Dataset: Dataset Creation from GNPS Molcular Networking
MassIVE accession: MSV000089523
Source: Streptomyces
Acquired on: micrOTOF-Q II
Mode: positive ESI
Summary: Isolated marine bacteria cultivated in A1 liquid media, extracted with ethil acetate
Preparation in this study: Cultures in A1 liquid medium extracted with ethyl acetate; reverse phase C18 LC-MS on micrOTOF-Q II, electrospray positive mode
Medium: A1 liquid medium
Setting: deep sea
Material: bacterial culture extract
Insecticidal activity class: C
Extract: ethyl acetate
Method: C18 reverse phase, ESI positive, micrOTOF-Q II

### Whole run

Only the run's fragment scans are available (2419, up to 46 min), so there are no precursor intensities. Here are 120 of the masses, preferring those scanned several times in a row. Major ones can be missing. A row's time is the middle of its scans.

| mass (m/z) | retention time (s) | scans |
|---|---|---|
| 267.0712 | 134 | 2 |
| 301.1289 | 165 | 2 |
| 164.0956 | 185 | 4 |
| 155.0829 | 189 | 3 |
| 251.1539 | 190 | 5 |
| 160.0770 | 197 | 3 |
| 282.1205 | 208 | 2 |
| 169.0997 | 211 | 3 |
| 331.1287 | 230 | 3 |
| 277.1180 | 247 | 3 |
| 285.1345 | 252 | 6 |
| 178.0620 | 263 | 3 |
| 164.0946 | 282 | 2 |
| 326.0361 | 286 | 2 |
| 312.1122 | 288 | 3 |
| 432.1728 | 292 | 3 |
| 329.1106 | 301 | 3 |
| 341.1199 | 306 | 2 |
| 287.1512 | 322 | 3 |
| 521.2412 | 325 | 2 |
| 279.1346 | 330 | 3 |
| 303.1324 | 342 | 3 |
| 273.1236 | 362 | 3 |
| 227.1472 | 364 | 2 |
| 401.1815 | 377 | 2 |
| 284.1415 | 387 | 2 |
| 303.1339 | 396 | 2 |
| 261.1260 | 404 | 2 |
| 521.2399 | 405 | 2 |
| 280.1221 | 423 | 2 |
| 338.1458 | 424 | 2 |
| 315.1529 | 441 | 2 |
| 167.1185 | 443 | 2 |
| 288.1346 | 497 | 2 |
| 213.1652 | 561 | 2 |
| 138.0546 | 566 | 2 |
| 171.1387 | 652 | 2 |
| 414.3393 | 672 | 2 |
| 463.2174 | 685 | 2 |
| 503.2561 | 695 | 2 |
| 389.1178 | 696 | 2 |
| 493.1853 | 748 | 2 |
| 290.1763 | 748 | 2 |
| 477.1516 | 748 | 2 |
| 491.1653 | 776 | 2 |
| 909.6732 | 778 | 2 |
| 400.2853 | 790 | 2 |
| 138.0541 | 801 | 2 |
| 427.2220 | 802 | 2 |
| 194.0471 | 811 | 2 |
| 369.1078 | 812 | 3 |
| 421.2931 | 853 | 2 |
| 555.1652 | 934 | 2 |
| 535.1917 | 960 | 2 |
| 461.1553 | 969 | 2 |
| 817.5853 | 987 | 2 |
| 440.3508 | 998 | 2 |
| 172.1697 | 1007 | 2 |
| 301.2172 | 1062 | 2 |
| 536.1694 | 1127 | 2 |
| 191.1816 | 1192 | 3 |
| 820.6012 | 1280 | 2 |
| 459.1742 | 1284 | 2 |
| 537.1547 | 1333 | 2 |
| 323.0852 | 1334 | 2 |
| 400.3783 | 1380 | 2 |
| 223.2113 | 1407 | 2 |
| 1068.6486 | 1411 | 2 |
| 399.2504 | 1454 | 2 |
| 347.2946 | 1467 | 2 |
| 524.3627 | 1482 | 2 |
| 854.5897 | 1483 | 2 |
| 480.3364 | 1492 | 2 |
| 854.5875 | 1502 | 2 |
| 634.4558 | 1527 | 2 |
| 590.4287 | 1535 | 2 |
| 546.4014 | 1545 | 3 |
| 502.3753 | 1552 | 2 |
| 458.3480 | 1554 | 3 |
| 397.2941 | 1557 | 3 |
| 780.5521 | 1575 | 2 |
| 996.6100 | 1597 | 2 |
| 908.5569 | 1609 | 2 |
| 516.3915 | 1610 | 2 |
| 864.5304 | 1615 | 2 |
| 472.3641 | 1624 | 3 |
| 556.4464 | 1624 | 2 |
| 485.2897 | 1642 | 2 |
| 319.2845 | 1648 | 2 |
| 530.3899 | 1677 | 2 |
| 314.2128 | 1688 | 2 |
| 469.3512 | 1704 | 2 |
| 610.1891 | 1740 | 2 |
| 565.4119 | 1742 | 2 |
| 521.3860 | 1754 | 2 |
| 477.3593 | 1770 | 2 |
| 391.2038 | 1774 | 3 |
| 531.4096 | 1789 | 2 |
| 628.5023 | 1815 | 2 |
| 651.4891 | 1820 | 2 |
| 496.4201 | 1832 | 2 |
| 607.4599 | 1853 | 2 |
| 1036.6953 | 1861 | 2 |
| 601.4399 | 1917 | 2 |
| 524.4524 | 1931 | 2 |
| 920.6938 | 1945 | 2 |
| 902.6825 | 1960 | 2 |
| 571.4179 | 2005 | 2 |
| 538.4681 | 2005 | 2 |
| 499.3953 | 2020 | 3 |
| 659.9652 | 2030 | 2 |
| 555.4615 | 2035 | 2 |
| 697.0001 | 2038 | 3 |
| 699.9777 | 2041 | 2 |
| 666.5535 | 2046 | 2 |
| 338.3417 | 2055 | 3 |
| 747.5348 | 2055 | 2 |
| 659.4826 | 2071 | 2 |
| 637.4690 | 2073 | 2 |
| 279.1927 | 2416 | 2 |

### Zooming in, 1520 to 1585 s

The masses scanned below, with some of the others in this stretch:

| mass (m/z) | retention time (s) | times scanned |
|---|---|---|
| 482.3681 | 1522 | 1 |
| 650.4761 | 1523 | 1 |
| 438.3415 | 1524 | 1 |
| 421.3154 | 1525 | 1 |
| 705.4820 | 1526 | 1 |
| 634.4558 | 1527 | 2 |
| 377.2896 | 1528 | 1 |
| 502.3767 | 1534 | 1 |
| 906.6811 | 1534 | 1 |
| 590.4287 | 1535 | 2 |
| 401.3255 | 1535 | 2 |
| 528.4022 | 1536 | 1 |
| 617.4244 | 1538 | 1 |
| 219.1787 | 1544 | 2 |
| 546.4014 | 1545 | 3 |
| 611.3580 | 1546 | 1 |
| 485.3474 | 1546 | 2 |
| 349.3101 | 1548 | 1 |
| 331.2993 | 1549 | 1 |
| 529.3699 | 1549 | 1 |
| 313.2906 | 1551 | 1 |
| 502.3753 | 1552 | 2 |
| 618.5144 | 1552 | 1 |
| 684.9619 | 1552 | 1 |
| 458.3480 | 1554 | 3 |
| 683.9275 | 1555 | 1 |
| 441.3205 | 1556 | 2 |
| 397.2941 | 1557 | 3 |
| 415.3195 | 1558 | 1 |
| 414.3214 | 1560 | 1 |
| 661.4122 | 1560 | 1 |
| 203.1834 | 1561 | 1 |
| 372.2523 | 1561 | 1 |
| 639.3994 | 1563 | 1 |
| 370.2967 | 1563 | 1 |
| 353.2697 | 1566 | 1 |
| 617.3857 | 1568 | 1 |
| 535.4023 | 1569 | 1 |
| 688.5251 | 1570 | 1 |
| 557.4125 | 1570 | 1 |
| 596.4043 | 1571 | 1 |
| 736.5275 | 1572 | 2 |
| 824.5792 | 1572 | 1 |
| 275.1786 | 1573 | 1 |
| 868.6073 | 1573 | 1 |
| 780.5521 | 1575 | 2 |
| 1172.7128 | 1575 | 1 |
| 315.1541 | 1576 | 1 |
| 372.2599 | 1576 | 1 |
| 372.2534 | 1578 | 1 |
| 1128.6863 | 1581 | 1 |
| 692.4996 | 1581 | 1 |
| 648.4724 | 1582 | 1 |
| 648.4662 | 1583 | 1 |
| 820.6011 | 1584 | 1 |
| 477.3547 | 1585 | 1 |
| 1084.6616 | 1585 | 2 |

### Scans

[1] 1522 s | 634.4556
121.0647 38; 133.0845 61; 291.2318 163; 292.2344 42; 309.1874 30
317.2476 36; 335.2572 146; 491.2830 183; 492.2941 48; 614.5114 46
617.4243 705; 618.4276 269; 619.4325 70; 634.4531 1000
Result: Tentatively Nonoxynol-9, CCCCCCCCCc1ccc(OCCOCCOCCOCCOCCOCCOCCOCCOCCO)cc1 (C33H60O10, [M+NH4]+).
Peak assignments:
  634.4531 precursor
  617.4243 C33H61O10+ (loss of NH3)
  491.2830 C24H43O10+
  335.2572 C21H35O3+
  317.2476 C21H33O2+
  309.1874 C14H29O7+
  291.2318 C19H31O2+
  133.0845 C6H13O3+
  121.0647 C8H9O+
Structure candidates for C33H60O10 [M+NH4]+, most likely first:
  Nonoxynol-9, CCCCCCCCCc1ccc(OCCOCCOCCOCCOCCOCCOCCOCCOCCO)cc1, p=52%
  CCC(C)CCC(CC)c1ccc(OCCOCCOCCOCCOCCOCCOCCOCCOCCO)cc1, p=8%
  CCC(C)CC(C)(CC)c1ccc(OCCOCCOCCOCCOCCOCCOCCOCCOCCO)cc1, p=7%
  CCCCCCC(C)(C)c1ccc(OCCOCCOCCOCCOCCOCCOCCOCCOCCO)cc1, p=3%
  none of these, p=30%

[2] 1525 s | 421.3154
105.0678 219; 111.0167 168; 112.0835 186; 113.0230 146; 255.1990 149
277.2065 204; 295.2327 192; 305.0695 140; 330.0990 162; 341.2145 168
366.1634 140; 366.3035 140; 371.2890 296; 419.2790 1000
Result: Fragments with one fitting formula: 111.0167 C4H3N2O2+. Formula: undetermined. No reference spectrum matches.

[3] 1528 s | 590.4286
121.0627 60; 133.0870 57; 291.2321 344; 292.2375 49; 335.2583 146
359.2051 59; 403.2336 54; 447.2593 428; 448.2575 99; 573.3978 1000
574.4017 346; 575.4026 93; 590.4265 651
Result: Ion formula probably C31H60NO9+.
Peak assignments:
  590.4265 precursor
  573.3978 C31H57O9+ (loss of NH3)
  447.2593 C22H39O9+
  403.2336 C20H35O8+
  359.2051 C18H31O7+
  291.2321 C19H31O2+
  121.0627 C8H9O+
Structure candidates for C31H56O9 [M+NH4]+, most likely first:
  CCCCCCCCCc1ccc(OCCOCCOCCOCCOCCOCCOCCOCCO)cc1, p=13%
  CCCCCCC(C)(C)c1ccc(OCCOCCOCCOCCOCCOCCOCCOCCO)cc1, p=7%
  none of these, p=80%

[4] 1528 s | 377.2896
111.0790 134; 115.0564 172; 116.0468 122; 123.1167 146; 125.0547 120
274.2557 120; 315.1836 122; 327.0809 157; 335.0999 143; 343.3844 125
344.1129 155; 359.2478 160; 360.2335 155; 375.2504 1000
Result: Formula: undetermined. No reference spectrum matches.

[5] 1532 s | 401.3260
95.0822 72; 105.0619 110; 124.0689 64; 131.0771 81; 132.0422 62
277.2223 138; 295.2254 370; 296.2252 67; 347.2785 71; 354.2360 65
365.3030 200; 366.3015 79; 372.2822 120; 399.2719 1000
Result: Losses from the precursor: 2 H2O to 365.3030. Formula: undetermined. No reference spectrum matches.

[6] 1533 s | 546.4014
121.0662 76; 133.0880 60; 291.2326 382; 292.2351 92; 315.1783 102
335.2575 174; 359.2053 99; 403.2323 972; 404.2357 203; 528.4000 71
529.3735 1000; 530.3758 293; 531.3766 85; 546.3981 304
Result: C29H56NO8+; most likely C29H52O8 as [M+NH4]+. No structure assigned. Likely class: Benzene and substituted derivatives.
Peak assignments:
  546.3981 precursor
  529.3735 C29H53O8+ (loss of NH3)
  403.2323 C20H35O8+
  359.2053 C18H31O7+
  315.1783 C16H27O6+
  291.2326 C19H31O2+
Structure candidates for C29H52O8 [M+NH4]+, most likely first:
  CCCCCCC(C)(C)c1ccc(OCCOCCOCCOCCOCCOCCOCCO)cc1, p=8%
  CCCCCCCCCc1ccc(OCCOCCOCCOCCOCCOCCOCCO)cc1, p=5%
  none of these, p=87%

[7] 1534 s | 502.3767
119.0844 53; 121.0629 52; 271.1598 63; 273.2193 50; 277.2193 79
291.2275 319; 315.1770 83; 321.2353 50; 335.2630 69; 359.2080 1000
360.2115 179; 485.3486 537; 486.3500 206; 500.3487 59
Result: C27H52NO7+; most likely C27H48O7 as [M+NH4]+. No structure assigned. This scan alone may not settle the call.
Peak assignments:
  485.3486 C27H49O7+ (loss of NH3)
  359.2080 C18H31O7+
  315.1770 C16H27O6+
  273.2193 C19H29O+
  121.0629 C8H9O+
  119.0844 C9H11+
Structure candidates for C27H48O7 [M+NH4]+, most likely first:
  CCCCCCC(C)(C)c1ccc(OCCOCCOCCOCCOCCOCCO)cc1, p=13%
  CCCCCCCCCc1ccc(OCCOCCOCCOCCOCCOCCO)cc1, p=3%
  none of these, p=84%

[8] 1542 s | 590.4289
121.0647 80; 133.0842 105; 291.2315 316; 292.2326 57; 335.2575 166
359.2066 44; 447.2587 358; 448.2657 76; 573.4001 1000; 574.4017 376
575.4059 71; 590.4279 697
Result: Ion formula probably C31H60NO9+.
Peak assignments:
  590.4279 precursor
  573.4001 C31H57O9+ (loss of NH3)
  447.2587 C22H39O9+
  359.2066 C18H31O7+
  291.2315 C19H31O2+
  121.0647 C8H9O+
Structure candidates for C31H56O9 [M+NH4]+, most likely first:
  CCCCCCCCCc1ccc(OCCOCCOCCOCCOCCOCCOCCOCCO)cc1, p=13%
  CCCCCCC(C)(C)c1ccc(OCCOCCOCCOCCOCCOCCOCCOCCO)cc1, p=7%
  none of these, p=80%

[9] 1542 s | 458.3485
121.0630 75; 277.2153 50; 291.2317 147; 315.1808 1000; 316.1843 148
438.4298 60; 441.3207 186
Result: C25H48NO6+; most likely C25H44O6 as [M+NH4]+. No structure assigned.
Peak assignments:
  441.3207 C25H45O6+ (loss of NH3)
  315.1808 C16H27O6+
  121.0630 C8H9O+
Structure candidates for C25H44O6 [M+NH4]+, most likely first:
  CCCCCCC(C)(C)c1ccc(OCCOCCOCCOCCOCCO)cc1, p=26%
  CCCCCCCCCc1ccc(OCCOCCOCCOCCOCCO)cc1, p=11%
  CCCCCC(C)(CC)c1ccc(OCCOCCOCCOCCOCCO)cc1, p=4%
  none of these, p=59%

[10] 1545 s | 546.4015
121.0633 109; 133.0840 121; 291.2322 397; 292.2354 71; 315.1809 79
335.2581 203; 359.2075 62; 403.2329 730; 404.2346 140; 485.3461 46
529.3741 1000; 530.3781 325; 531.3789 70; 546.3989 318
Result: C29H56NO8+; most likely C29H52O8 as [M+NH4]+. No structure assigned.
Peak assignments:
  546.3989 precursor
  529.3741 C29H53O8+ (loss of NH3)
  485.3461 C27H49O7+ (loss of C2H7NO)
  403.2329 C20H35O8+
  359.2075 C18H31O7+
  315.1809 C16H27O6+
  291.2322 C19H31O2+
  121.0633 C8H9O+
Structure candidates for C29H52O8 [M+NH4]+, most likely first:
  CCCCCCC(C)(C)c1ccc(OCCOCCOCCOCCOCCOCCOCCO)cc1, p=8%
  CCCCCCCCCc1ccc(OCCOCCOCCOCCOCCOCCOCCO)cc1, p=5%
  none of these, p=87%

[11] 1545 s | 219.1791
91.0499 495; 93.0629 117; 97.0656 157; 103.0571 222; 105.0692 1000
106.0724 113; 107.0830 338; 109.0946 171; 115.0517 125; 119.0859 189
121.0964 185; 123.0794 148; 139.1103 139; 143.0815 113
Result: Formula: undetermined. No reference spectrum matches.

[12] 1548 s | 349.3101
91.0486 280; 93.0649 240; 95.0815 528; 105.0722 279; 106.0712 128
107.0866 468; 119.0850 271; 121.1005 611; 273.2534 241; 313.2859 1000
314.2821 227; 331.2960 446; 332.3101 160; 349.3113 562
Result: Ion formula probably C23H41O2+.
Peak assignments:
  349.3113 precursor
  331.2960 C23H39O+ (loss of H2O)
  313.2859 C23H37+ (loss of 2 H2O)
  273.2534 C20H33+ (loss of C3H8O2)
  121.1005 C9H13+
  119.0850 C9H11+
  107.0866 C8H11+

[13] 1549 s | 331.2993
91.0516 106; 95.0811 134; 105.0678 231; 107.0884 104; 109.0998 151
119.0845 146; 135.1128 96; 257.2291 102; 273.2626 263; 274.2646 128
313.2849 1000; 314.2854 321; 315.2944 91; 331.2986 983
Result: Ion formula probably C23H39O+. This ion alone may not settle the call.
Peak assignments:
  331.2986 precursor
  313.2849 C23H37+ (loss of H2O)
  119.0845 C9H11+
  109.0998 C8H13+
  105.0678 C8H9+

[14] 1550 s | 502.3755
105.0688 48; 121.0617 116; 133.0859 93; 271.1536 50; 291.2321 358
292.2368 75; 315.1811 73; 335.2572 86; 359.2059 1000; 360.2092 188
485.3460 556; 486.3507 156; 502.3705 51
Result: C27H52NO7+; most likely C27H48O7 as [M+NH4]+. No structure assigned.
Peak assignments:
  502.3705 precursor
  485.3460 C27H49O7+ (loss of NH3)
  359.2059 C18H31O7+
  315.1811 C16H27O6+
  271.1536 C14H23O5+
  105.0688 C8H9+
Structure candidates for C27H48O7 [M+NH4]+, most likely first:
  CCCCCCC(C)(C)c1ccc(OCCOCCOCCOCCOCCOCCO)cc1, p=16%
  CCCCCCCCCc1ccc(OCCOCCOCCOCCOCCOCCO)cc1, p=4%
  none of these, p=80%

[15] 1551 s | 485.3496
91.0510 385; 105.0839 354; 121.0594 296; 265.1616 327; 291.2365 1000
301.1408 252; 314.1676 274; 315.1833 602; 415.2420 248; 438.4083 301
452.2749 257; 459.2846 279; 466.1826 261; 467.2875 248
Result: The ion is C27H49O7+. This ion alone may not settle the call. Some main peaks are unassigned, so the spectrum may be mixed.

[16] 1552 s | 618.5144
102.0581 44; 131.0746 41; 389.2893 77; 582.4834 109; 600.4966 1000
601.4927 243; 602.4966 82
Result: Ion formula probably C38H68NO5+.
Peak assignments:
  600.4966 C38H66NO4+ (loss of H2O)
  582.4834 C38H64NO3+ (loss of 2 H2O)

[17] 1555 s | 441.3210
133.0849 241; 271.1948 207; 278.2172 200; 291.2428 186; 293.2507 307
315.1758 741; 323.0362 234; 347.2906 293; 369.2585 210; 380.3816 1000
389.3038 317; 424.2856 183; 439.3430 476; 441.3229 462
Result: This mass peaks at the same time as that of scan 9, and together they fit one molecule, C25H44O6, as [M+NH4]+ there and [M+H]+ here. The ion is then C25H45O6+.

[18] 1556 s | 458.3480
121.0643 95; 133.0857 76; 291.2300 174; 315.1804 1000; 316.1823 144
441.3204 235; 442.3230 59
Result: C25H48NO6+; most likely C25H44O6 as [M+NH4]+. No structure assigned.
Peak assignments:
  441.3204 C25H45O6+ (loss of NH3)
  315.1804 C16H27O6+
  121.0643 C8H9O+
Structure candidates for C25H44O6 [M+NH4]+, most likely first:
  CCCCCCC(C)(C)c1ccc(OCCOCCOCCOCCOCCO)cc1, p=26%
  CCCCCCCCCc1ccc(OCCOCCOCCOCCOCCO)cc1, p=11%
  CCCCCC(C)(CC)c1ccc(OCCOCCOCCOCCOCCO)cc1, p=4%
  none of these, p=59%

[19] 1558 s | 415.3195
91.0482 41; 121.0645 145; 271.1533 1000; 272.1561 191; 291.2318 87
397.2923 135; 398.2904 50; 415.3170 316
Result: Ion formula probably C27H43O3+. This scan alone may not settle the call. Some main peaks are unassigned, so the spectrum may be mixed.

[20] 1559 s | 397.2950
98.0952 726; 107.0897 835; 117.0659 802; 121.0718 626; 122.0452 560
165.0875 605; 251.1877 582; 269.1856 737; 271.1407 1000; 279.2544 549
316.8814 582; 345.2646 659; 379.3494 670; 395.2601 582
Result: The ion is C23H41O5+. This ion alone may not settle the call.

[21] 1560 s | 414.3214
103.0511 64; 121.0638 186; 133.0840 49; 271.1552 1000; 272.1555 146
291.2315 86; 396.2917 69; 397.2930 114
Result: [M+NH4]+ of C23H40O5; a weak lead is CCCCCCC(C)(C)c1ccc(OCCOCCOCCOCCO)cc1 or something close to it.
Peak assignments:
  397.2930 C23H41O5+ (loss of NH3)
  271.1552 C14H23O5+
  121.0638 C8H9O+
Structure candidates for C23H40O5 [M+NH4]+, most likely first:
  CCCCCCC(C)(C)c1ccc(OCCOCCOCCOCCO)cc1, p=41%
  none of these, p=59%

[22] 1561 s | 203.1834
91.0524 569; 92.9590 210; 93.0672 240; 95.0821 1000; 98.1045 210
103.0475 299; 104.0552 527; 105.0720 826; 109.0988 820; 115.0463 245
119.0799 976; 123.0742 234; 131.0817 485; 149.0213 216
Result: Formula: undetermined. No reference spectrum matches.

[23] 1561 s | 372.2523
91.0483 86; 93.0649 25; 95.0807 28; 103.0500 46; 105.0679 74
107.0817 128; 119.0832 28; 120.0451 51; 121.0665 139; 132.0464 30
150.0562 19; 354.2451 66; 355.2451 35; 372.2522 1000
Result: Formula: undetermined. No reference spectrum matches.

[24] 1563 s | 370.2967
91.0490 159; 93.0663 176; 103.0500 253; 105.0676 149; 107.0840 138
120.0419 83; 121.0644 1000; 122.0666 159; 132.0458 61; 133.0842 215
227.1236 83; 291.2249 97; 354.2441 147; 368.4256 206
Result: C21H40NO4+; most likely C21H36O4 as [M+NH4]+. No structure assigned.
Peak assignments:
  121.0644 C8H9O+
  107.0840 C8H11+
  105.0676 C8H9+
Structure candidates for C21H36O4 [M+NH4]+, most likely first:
  CCCCCCC(C)(C)c1ccc(OCCOCCOCCO)cc1, p=16%
  none of these, p=84%

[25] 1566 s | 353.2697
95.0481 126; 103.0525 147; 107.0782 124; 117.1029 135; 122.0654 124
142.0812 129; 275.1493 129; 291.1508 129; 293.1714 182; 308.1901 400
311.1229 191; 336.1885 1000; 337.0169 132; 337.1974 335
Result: Ion formula probably C21H37O4+. This ion alone may not settle the call. Some main peaks are unassigned, so the spectrum may be mixed.

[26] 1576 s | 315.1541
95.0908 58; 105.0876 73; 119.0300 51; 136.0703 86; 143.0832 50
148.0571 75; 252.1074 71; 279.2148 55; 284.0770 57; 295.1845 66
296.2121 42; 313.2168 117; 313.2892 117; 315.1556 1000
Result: Ion formula probably C17H24NaO4+. This ion alone may not settle the call.

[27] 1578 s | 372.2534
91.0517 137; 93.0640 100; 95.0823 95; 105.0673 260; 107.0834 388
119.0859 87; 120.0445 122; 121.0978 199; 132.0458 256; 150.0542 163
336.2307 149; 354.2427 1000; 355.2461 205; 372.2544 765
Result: Losses from the precursor: H2O to 354.2427, 2 H2O to 336.2307. Formula: undetermined. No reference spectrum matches.

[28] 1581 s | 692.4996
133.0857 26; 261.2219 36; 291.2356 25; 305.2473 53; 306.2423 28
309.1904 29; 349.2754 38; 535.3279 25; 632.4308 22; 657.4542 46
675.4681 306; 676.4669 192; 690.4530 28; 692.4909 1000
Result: Ion formula probably C36H70NO11+.
Peak assignments:
  692.4909 precursor
  676.4669 C35H66NO11+ (loss of CH4)
  675.4681 C36H67O11+ (loss of NH3)
  657.4542 C36H65O10+ (loss of H2O + NH3)
  632.4308 C33H62NO10+ (loss of C3H8O)
  309.1904 C14H29O7+
  306.2423 C19H32NO2+
  305.2473 C20H33O2+
  261.2219 C18H29O+
  133.0857 C6H13O3+

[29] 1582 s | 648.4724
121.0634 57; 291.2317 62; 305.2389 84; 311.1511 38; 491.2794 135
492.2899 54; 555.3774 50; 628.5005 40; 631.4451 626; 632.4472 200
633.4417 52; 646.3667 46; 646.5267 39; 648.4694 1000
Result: C34H66NO10+; most likely C34H62O10 as [M+NH4]+. No structure assigned. This scan alone may not settle the call.
Peak assignments:
  648.4694 precursor
  631.4451 C34H63O10+ (loss of NH3)
  491.2794 C24H43O10+
  291.2317 C19H31O2+
  121.0634 C8H9O+
Structure candidates for C34H62O10 [M+NH4]+, most likely first:
  CCCCCCCCCCc1ccc(OCCOCCOCCOCCOCCOCCOCCOCCOCCO)cc1 (in silico), p=12%
  CCC(C)(C)c1ccc(OCCOCCOCCOCCOCCOCCOCCOCCOCCO)c(C(C)(C)CC)c1, p=5%
  none of these, p=83%

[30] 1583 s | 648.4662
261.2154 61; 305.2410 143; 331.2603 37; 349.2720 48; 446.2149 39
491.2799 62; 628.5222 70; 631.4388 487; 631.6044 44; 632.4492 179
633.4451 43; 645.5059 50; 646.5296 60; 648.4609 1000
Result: C34H66NO10+; most likely C34H62O10 as [M+NH4]+. No structure assigned. This scan alone may not settle the call.
Peak assignments:
  648.4609 precursor
  631.4388 C34H63O10+ (loss of NH3)
  491.2799 C24H43O10+
  349.2720 C22H37O3+
  331.2603 C22H35O2+
Structure candidates for C34H62O10 [M+NH4]+, most likely first:
  CCCCCCCCCCc1ccc(OCCOCCOCCOCCOCCOCCOCCOCCOCCO)cc1 (in silico), p=13%
  CCC(C)(C)c1ccc(OCCOCCOCCOCCOCCOCCOCCOCCOCCO)c(C(C)(C)CC)c1, p=6%
  none of these, p=81%

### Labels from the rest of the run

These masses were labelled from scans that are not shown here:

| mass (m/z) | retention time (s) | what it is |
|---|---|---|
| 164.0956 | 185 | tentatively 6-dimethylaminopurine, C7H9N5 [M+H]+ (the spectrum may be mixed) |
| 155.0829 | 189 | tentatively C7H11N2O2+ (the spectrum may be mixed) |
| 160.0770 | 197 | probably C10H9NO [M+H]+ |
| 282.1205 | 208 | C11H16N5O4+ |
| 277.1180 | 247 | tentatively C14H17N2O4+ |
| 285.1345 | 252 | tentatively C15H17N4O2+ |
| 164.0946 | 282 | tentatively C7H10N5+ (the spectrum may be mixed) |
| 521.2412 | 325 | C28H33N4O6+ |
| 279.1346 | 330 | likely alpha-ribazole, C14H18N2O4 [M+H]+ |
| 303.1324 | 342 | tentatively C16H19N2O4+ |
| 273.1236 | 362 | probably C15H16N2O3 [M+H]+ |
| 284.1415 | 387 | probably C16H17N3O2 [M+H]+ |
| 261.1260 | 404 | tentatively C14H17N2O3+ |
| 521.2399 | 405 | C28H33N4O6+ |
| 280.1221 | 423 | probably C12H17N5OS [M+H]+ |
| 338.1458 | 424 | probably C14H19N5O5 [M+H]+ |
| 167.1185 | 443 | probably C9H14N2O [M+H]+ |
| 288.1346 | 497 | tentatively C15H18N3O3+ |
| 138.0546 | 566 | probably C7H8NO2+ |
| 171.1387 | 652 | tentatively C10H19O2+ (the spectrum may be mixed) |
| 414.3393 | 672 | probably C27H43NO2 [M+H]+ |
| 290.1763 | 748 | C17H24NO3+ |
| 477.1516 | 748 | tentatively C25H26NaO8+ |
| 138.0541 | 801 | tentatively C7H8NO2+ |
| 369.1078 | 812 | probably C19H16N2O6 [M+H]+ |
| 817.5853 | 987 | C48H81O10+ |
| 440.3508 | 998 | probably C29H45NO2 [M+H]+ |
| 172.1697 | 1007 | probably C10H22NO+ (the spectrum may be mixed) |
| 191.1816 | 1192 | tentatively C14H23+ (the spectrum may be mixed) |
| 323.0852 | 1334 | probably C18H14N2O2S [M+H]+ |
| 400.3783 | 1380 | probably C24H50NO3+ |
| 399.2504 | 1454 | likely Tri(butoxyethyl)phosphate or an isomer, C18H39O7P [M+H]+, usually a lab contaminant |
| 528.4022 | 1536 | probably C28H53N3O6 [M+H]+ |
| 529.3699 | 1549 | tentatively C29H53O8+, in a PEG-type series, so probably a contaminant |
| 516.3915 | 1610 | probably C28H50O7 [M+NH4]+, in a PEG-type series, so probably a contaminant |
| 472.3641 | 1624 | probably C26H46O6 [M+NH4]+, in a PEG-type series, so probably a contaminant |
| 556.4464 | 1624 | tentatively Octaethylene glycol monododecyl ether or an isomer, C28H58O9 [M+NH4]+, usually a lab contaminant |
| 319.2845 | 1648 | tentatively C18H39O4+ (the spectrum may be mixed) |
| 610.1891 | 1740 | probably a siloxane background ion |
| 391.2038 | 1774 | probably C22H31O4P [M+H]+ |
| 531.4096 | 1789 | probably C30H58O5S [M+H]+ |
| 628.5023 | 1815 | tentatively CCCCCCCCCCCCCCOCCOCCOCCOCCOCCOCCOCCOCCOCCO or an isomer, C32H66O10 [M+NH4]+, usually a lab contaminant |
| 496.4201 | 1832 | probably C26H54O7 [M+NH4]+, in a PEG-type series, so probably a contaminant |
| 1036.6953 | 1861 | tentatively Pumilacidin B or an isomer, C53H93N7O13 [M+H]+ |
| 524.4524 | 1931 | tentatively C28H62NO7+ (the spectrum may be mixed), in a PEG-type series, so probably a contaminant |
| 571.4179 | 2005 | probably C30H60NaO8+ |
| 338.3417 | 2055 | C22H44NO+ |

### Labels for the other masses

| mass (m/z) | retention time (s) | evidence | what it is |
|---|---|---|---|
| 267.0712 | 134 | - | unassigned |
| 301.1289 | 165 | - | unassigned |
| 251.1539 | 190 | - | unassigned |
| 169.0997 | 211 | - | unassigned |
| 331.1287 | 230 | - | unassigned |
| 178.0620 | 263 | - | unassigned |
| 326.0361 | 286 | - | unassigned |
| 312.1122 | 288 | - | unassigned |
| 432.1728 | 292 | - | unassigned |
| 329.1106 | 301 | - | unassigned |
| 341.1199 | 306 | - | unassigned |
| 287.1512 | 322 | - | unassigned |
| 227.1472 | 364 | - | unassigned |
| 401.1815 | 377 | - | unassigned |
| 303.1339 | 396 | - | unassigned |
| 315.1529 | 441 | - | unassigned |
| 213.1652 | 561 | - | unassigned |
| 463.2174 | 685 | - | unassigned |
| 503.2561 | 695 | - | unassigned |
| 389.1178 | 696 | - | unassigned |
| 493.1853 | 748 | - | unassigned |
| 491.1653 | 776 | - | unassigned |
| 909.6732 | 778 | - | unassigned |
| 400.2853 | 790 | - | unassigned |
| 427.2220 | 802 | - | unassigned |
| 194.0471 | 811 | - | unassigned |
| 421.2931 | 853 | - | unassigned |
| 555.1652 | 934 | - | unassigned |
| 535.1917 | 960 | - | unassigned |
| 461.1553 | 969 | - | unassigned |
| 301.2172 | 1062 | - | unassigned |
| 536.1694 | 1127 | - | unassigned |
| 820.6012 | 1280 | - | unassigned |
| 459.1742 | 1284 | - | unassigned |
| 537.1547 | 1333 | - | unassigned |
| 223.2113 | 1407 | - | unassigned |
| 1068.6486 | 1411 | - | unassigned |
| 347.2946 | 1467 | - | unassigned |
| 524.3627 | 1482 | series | likely a PEG-type polymer or detergent, in a series with steps of C2H4O |
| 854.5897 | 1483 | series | likely a PEG-type polymer or detergent, in a series with steps of C2H4O |
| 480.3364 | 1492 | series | likely a PEG-type polymer or detergent, in a series with steps of C2H4O |
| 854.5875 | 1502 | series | likely a PEG-type polymer or detergent, in a series with steps of C2H4O |
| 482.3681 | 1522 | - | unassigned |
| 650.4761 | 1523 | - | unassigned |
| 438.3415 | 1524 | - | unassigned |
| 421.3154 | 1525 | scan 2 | unassigned |
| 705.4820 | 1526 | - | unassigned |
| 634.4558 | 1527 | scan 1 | tentatively Nonoxynol-9, C33H60O10 [M+NH4]+, usually a lab contaminant |
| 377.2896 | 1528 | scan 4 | unassigned |
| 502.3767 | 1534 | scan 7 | probably C27H48O7 [M+NH4]+, in a PEG-type series, so probably a contaminant |
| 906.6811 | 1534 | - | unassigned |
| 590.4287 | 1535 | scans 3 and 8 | tentatively C31H60NO9+, in a PEG-type series, so probably a contaminant |
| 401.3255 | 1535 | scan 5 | unassigned |
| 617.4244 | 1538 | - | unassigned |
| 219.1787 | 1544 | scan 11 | unassigned |
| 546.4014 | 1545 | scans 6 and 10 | probably C29H52O8 [M+NH4]+, in a PEG-type series, so probably a contaminant |
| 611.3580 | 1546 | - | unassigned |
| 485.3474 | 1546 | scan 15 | probably C27H49O7+ (the spectrum may be mixed), in a PEG-type series, so probably a contaminant |
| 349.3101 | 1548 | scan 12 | tentatively C23H41O2+ |
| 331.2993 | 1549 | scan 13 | tentatively C23H39O+ |
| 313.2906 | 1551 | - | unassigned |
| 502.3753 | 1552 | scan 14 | probably C27H48O7 [M+NH4]+, in a PEG-type series, so probably a contaminant |
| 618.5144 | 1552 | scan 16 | tentatively C38H68NO5+ |
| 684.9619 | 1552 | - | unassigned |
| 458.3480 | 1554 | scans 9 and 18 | probably C25H44O6 [M+NH4]+, in a PEG-type series, so probably a contaminant |
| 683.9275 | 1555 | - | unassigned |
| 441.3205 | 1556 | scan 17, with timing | probably [M+H]+ of the molecule that gives 458.3480 (C25H44O6), in a PEG-type series, so probably a contaminant |
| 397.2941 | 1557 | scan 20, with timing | probably [M+H]+ of the molecule that gives 414.3214 (tentatively CCCCCCC(C)(C)c1ccc(OCCOCCOCCOCCO)cc1 or an isomer), usually a lab contaminant |
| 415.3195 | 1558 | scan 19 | tentatively C27H43O3+ (the spectrum may be mixed) |
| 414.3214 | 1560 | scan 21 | tentatively CCCCCCC(C)(C)c1ccc(OCCOCCOCCOCCO)cc1 or an isomer, C23H40O5 [M+NH4]+, usually a lab contaminant |
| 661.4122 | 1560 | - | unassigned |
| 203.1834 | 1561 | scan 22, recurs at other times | unassigned (perhaps background, or a peak's tail) |
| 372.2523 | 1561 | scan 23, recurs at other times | unassigned (perhaps background, or a peak's tail) |
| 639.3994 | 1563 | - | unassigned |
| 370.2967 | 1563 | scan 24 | probably C21H36O4 [M+NH4]+ |
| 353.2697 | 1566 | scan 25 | tentatively C21H37O4+ (the spectrum may be mixed), in a PEG-type series, so probably a contaminant |
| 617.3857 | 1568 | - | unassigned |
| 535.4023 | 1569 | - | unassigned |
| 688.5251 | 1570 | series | likely a PEG-type polymer or detergent, in a series with steps of C2H4O |
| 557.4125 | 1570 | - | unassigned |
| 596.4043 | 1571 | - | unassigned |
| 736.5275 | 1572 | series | likely a PEG-type polymer or detergent, in a series with steps of C2H4O |
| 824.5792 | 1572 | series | likely a PEG-type polymer or detergent, in a series with steps of C2H4O |
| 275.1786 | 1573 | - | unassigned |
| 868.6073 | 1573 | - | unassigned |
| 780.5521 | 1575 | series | likely a PEG-type polymer or detergent, in a series with steps of C2H4O |
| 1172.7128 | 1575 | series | likely a PEG-type polymer or detergent, in a series with steps of C2H4O |
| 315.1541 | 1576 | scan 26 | tentatively C17H24NaO4+ |
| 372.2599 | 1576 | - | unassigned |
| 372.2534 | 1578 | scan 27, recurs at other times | unassigned (perhaps background, or a peak's tail) |
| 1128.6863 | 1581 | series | likely a PEG-type polymer or detergent, in a series with steps of C2H4O |
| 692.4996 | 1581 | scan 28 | tentatively C36H70NO11+, in a PEG-type series, so probably a contaminant |
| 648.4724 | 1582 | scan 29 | probably C34H62O10 [M+NH4]+, in a PEG-type series, so probably a contaminant |
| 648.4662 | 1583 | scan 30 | probably C34H62O10 [M+NH4]+ |
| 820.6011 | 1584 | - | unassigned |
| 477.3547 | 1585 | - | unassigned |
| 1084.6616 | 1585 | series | likely a PEG-type polymer or detergent, in a series with steps of C2H4O |
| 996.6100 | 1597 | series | likely a PEG-type polymer or detergent, in a series with steps of C2H4O |
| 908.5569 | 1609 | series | likely a PEG-type polymer or detergent, in a series with steps of C2H4O |
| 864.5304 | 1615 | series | likely a PEG-type polymer or detergent, in a series with steps of C2H4O |
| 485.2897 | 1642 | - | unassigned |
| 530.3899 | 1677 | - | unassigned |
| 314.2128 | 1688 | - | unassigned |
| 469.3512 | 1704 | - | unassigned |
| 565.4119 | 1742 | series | likely a PEG-type polymer or detergent, in a series with steps of C2H4O |
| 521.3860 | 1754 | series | likely a PEG-type polymer or detergent, in a series with steps of C2H4O |
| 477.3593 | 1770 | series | likely a PEG-type polymer or detergent, in a series with steps of C2H4O |
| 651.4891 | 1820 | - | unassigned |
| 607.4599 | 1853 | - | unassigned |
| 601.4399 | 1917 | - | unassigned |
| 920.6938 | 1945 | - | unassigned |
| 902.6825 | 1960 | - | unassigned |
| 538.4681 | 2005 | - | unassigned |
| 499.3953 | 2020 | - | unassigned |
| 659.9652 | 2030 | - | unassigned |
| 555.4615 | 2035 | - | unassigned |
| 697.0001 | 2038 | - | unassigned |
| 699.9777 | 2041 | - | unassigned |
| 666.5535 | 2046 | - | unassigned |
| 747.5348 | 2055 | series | likely a PEG-type polymer or detergent, in a series with steps of C2H4O |
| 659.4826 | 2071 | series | likely a PEG-type polymer or detergent, in a series with steps of C2H4O |
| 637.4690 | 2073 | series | likely a PEG-type polymer or detergent, in a series with steps of C2H4O |
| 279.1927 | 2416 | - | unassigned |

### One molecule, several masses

- At 1554 s, 2 masses probably come from one molecule, C25H44O6, in a PEG-type series, so probably a contaminant: 458.3480 [M+NH4]+ and 441.3205 [M+H]+.
- At 1560 s, 2 masses probably come from one molecule, tentatively CCCCCCC(C)(C)c1ccc(OCCOCCOCCOCCO)cc1 or an isomer (C23H40O5), usually a lab contaminant: 414.3214 [M+NH4]+ and 397.2941 [M+H]+.